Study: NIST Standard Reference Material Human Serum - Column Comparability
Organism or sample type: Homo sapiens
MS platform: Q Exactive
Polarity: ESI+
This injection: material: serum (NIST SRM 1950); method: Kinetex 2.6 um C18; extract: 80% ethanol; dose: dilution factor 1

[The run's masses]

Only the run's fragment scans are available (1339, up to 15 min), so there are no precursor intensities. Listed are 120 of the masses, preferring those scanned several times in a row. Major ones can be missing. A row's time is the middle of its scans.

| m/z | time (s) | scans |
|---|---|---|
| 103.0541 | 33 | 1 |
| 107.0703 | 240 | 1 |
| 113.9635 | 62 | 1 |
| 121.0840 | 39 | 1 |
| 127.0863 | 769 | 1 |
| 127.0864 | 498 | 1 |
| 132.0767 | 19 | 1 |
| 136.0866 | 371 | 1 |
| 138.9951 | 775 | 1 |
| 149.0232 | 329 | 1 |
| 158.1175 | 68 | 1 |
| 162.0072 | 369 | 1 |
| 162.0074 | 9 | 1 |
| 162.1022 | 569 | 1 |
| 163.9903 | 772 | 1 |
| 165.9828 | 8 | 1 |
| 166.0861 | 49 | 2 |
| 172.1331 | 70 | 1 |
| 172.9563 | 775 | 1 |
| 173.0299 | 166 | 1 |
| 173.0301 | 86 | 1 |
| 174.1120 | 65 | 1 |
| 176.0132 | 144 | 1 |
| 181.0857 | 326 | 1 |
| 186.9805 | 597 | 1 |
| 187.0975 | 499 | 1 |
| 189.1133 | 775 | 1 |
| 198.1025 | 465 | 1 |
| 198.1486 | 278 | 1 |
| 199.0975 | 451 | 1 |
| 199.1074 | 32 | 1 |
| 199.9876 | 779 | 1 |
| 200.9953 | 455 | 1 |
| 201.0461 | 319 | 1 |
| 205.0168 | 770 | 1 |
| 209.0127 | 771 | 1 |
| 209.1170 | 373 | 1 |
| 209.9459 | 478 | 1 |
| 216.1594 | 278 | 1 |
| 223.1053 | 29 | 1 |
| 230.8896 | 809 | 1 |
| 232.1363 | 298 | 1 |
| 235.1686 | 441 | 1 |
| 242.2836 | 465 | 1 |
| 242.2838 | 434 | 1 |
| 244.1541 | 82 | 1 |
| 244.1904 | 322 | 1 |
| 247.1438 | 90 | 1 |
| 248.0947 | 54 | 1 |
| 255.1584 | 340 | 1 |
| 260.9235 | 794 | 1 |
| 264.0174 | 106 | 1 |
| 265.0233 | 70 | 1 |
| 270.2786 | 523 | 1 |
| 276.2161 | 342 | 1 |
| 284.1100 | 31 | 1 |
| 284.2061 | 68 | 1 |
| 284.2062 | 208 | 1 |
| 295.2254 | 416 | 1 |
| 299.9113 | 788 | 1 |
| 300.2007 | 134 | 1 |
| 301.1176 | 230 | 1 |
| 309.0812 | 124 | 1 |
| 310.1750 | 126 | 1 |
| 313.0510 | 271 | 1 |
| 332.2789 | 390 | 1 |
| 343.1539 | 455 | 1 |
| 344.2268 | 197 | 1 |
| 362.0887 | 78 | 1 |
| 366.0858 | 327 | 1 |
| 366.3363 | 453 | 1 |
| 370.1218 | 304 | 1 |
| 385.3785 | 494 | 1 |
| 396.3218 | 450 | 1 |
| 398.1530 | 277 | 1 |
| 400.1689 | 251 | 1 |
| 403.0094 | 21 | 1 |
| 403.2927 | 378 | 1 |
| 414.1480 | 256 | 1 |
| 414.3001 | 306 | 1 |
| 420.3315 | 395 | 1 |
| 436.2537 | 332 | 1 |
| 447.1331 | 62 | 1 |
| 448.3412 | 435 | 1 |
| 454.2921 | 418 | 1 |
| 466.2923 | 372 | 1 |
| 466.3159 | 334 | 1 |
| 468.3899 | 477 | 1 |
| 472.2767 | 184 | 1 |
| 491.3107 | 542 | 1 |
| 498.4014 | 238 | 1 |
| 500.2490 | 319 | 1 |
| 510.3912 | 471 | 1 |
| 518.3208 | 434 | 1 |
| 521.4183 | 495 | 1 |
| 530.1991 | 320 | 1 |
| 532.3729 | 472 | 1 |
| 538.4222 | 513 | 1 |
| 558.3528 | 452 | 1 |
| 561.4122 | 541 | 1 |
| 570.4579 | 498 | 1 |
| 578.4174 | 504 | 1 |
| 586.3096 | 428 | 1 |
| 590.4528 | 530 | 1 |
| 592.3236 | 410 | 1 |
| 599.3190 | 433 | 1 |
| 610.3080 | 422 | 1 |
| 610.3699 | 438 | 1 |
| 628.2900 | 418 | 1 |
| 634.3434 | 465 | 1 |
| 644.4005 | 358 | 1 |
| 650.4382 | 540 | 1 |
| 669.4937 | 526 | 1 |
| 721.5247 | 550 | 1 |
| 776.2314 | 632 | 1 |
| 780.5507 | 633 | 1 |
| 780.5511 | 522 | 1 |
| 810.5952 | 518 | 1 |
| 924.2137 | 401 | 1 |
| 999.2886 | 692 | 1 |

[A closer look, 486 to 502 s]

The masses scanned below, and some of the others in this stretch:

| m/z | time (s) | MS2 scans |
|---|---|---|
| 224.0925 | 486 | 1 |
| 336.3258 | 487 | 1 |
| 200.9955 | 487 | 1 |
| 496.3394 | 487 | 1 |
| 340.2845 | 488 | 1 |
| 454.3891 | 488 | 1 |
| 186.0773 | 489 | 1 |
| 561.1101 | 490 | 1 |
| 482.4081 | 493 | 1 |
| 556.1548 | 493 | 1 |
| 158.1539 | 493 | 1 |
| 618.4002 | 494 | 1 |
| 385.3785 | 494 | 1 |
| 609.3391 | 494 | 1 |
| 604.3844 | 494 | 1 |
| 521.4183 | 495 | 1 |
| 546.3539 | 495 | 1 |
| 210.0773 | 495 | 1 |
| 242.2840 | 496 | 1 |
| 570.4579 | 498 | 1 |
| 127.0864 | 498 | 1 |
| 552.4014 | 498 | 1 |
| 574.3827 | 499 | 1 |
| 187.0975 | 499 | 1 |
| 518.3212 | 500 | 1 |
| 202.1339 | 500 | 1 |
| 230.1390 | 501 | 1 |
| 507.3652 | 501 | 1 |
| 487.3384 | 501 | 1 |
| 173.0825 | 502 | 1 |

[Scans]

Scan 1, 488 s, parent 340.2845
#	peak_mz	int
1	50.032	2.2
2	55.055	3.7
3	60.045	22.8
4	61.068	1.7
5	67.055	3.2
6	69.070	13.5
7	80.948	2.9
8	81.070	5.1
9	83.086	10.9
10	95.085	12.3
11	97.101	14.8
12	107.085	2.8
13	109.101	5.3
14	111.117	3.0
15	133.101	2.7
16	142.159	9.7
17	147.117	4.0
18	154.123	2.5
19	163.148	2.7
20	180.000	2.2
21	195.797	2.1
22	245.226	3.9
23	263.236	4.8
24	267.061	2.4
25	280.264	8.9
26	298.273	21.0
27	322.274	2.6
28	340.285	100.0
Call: The ion is C20H38NO3+.
Peak assignments:
  m/z 340.285 C20H38NO3+ precursor
  m/z 322.274 C20H36NO2+
  m/z 298.273 C18H36NO2+
  m/z 280.264 C18H34NO+
  m/z 263.236 C18H31O+
  m/z 245.226 C18H29+
  m/z 163.148 C12H19+
  m/z 154.123 C9H16NO+
  m/z 147.117 C11H15+
  m/z 142.159 C9H20N+
  m/z 133.101 C10H13+
  m/z 111.117 C8H15+
  m/z 109.101 C8H13+
  m/z 107.085 C8H11+
  m/z 97.101 C7H13+
  m/z 95.085 C7H11+
  m/z 83.086 C6H11+
  m/z 81.070 C6H9+
  m/z 69.070 C5H9+
  m/z 67.055 C5H7+
  m/z 60.045 C2H6NO+
  m/z 55.055 C4H7+

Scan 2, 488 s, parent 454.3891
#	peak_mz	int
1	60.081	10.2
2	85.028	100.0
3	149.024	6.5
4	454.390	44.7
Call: The ion is C27H52NO4+. Likely class: Fatty Acyls.
Peak assignments:
  m/z 454.390 C27H52NO4+ precursor
  m/z 85.028 C4H5O2+
  m/z 60.081 C3H10N+

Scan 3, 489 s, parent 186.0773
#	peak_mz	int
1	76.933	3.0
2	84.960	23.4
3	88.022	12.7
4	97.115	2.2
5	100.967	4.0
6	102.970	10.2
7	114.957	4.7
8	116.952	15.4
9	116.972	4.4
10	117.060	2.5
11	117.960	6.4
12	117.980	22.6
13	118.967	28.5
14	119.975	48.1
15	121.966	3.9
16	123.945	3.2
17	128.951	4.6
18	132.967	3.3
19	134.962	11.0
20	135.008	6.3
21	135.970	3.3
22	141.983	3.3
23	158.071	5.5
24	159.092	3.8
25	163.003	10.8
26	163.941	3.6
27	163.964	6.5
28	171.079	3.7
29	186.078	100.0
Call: Likely inorganic or metal-containing ion. This scan alone may not settle the call.

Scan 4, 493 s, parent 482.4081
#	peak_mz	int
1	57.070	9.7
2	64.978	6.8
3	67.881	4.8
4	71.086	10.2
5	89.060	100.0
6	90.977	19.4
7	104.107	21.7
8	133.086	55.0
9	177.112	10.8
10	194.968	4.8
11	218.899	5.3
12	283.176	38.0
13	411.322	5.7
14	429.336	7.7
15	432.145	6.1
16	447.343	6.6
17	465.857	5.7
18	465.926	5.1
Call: Small ions: 133.086 C6H13O3+, 104.107 C5H14NO+, 89.060 C4H9O2+, 71.086 C5H11+, 57.070 C4H9+. Commonly read as 133.086 (polyethylene glycol unit), 104.107 (choline), 89.060 (polyethylene glycol unit), though other structures fit.

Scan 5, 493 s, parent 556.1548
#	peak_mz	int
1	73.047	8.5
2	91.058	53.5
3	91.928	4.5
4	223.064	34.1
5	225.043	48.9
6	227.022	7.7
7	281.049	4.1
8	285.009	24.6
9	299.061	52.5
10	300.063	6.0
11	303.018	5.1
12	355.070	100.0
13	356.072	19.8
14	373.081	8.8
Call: Likely siloxane background ion.

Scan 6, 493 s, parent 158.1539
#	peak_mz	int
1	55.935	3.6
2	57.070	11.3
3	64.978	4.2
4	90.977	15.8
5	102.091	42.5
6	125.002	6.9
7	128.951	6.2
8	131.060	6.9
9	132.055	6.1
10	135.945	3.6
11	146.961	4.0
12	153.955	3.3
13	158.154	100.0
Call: The ion is C9H20NO+.
Peak assignments:
  m/z 158.154 C9H20NO+ precursor
  m/z 102.091 C5H12NO+
  m/z 57.070 C4H9+

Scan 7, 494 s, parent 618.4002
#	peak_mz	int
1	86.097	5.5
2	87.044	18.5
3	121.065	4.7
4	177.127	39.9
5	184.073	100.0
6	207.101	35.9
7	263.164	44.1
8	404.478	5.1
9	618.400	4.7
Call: Tentative formulas, best first: C35H56NO8+, score 0.63. Under C35H56NO8+: assigned product ions: 263.164 C16H23O3+, 207.101 C12H15O3+, 177.127 C12H17O+, 121.065 C8H9O+, 87.044 C4H7O2+, 86.097 C5H12N+.

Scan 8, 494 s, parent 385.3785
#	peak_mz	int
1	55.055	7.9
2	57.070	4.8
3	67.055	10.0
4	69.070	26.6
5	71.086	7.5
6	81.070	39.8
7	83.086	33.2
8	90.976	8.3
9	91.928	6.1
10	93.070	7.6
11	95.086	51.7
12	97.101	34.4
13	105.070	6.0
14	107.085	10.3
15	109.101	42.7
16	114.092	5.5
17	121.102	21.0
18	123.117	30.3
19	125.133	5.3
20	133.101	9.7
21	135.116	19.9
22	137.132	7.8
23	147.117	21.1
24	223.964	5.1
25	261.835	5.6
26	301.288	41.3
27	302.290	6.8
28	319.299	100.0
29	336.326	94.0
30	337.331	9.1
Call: Small ions: 147.117 C11H15+, 137.132 C10H17+, 135.116 C10H15+, 133.101 C10H13+, 125.133 C9H17+, 123.117 C9H15+, 121.102 C9H13+, 114.092 C6H12NO+, 109.101 C8H13+, 107.085 C8H11+, 105.070 C8H9+, 97.101 C7H13+, 95.086 C7H11+, 93.070 C7H9+, 83.086 C6H11+, 81.070 C6H9+, 71.086 C5H11+, 69.070 C5H9+, 67.055 C5H7+, 55.055 C4H7+. Tentative formulas, best first: C23H49N2O2+, score 0.44.

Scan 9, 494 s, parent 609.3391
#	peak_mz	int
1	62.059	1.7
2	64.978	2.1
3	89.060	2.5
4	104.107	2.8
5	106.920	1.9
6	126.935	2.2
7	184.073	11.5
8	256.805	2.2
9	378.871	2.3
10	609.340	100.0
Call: Small ions: 104.107 C5H14NO+, 89.060 C4H9O2+. Commonly read as 104.107 (choline), 89.060 (polyethylene glycol unit), though other structures fit.

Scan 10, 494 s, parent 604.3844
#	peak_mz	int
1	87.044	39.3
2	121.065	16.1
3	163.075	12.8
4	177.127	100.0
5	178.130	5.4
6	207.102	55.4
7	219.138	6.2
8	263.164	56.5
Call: [M+NH4]+ of C34H50O8, probably Cc1cc(CCC(=O)OCCOCCOCCOC(=O)CCc2cc(C)c(O)c(C(C)(C)C)c2)cc(C(C)(C)C)c1O. Likely class: Benzene and substituted derivatives.
Peak assignments:
  m/z 263.164 C16H23O3+
  m/z 219.138 C14H19O2+
  m/z 207.102 C12H15O3+
  m/z 177.127 C12H17O+
  m/z 163.075 C10H11O2+
  m/z 121.065 C8H9O+
  m/z 87.044 C4H7O2+
Possible structures for C34H50O8 [M+NH4]+ (probability):
  Cc1cc(CCC(=O)OCCOCCOCCOC(=O)CCc2cc(C)c(O)c(C(C)(C)C)c2)cc(C(C)(C)C)c1O: 85%
  other: 15%

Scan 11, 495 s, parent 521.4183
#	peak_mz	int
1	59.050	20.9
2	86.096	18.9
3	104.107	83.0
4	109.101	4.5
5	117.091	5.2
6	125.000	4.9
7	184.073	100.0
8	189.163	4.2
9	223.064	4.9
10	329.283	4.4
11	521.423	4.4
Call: Small ions: 117.091 C6H13O2+, 104.107 C5H14NO+, 86.096 C5H12N+, 59.050 C3H7O+. Commonly read as 104.107 (choline), though other structures fit.

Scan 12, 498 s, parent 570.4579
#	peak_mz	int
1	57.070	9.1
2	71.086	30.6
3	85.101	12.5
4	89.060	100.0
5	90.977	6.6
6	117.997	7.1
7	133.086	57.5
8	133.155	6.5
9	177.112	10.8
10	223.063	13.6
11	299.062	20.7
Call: [M+NH4]+ of C29H60O9; a weak lead is CCCCCCCCCCCCCOCCOCCOCCOCCOCCOCCOCCOCCO or something close to it.
Peak assignments:
  m/z 177.112 C8H17O4+
  m/z 133.086 C6H13O3+
  m/z 89.060 C4H9O2+
  m/z 85.101 C6H13+
  m/z 71.086 C5H11+
  m/z 57.070 C4H9+

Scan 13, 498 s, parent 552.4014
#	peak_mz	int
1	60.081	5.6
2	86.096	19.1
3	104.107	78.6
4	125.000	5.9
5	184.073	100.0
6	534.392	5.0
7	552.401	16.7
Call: LPC 20:0, C28H58NO7P, [M+H]+; lysophosphatidylcholine by its class-specific fragments. Branching and the place of the chain on the backbone are not determined.
Peak assignments:
  m/z 552.401 C28H59NO7P+ precursor
  m/z 534.392 C28H57NO6P+
  m/z 184.073 C5H15NO4P+
  m/z 125.000 C2H6O4P+
  m/z 104.107 C5H14NO+
  m/z 86.096 C5H12N+
  m/z 60.081 C3H10N+

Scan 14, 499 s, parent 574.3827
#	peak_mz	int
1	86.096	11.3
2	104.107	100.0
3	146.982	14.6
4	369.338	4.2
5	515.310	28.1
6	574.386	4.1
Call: Elutes with scan 13, and the two masses fit one molecule, C28H58NO7P, as [M+H]+ there and [M+Na]+ here. So this ion is probably C28H58NNaO7P+.
Peak assignments:
  m/z 574.386 C28H58NNaO7P+ precursor
  m/z 515.310 C25H49NaO7P+
  m/z 369.338 C23H45O3+
  m/z 146.982 C2H5NaO4P+
  m/z 104.107 C5H14NO+
  m/z 86.096 C5H12N+

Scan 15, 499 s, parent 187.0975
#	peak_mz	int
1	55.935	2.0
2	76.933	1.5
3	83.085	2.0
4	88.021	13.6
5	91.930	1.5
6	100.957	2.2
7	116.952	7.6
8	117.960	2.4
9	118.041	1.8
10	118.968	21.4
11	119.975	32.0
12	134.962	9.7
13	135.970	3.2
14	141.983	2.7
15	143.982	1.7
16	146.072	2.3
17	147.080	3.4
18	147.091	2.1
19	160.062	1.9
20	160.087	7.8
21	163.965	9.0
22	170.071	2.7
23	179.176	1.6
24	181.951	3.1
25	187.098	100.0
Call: Likely inorganic or metal-containing ion.

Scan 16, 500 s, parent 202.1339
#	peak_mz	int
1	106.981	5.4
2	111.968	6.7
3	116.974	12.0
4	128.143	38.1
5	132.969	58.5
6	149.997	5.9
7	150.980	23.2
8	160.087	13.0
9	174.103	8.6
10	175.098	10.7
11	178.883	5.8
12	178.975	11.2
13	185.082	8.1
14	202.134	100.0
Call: Losses from the precursor: C2H4 to 174.103, C3H6 to 160.087. Small ions: 128.143 C8H18N+.

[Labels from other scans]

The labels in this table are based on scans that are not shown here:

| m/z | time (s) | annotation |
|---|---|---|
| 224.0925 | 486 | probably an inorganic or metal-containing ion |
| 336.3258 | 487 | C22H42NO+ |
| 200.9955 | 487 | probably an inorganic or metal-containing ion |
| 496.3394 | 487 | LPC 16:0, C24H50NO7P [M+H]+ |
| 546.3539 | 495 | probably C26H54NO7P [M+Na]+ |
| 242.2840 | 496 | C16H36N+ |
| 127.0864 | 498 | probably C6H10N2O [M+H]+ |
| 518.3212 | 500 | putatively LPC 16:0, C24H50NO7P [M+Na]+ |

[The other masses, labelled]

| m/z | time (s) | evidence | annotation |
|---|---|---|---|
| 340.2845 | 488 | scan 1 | C20H38NO3+ |
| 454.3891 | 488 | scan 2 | C27H52NO4+ |
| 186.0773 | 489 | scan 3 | probably an inorganic or metal-containing ion |
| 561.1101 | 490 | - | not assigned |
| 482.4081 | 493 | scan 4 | not assigned |
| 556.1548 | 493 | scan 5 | probably a siloxane background ion |
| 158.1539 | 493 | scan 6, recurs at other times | C9H20NO+ (perhaps background, or a peak's tail) |
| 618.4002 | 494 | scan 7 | not assigned |
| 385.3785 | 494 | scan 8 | not assigned |
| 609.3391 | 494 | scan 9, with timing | probably [M+Na]+ of the molecule that gives 604.3844 (C34H50O8), usually a lab contaminant |
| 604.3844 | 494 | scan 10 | likely Cc1cc(CCC(=O)OCCOCCOCCOC(=O)CCc2cc(C)c(O)c(C(C)(C)C)c2)cc(C(C)(C)C)c1O, C34H50O8 [M+NH4]+, usually a lab contaminant |
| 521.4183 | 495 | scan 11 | not assigned |
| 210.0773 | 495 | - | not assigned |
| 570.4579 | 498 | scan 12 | tentatively CCCCCCCCCCCCCOCCOCCOCCOCCOCCOCCOCCOCCO or an isomer, C29H60O9 [M+NH4]+, usually a lab contaminant |
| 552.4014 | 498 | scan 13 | LPC 20:0, C28H58NO7P [M+H]+ |
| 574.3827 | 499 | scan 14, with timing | probably [M+Na]+ of the molecule that gives 552.4014 (LPC 20:0) |
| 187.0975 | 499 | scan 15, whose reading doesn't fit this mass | not assigned |
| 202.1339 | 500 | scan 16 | not assigned |
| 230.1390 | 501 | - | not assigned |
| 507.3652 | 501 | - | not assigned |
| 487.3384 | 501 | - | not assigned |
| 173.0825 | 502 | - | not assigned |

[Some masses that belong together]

- At 494 s, 2 masses probably come from one molecule, likely Cc1cc(CCC(=O)OCCOCCOCCOC(=O)CCc2cc(C)c(O)c(C(C)(C)C)c2)cc(C(C)(C)C)c1O (C34H50O8), usually a lab contaminant: 604.3844 [M+NH4]+ and 609.3391 [M+Na]+.
- At 498 s, 2 masses probably come from one molecule, LPC 20:0 (C28H58NO7P): 552.4014 [M+H]+ and 574.3827 [M+Na]+.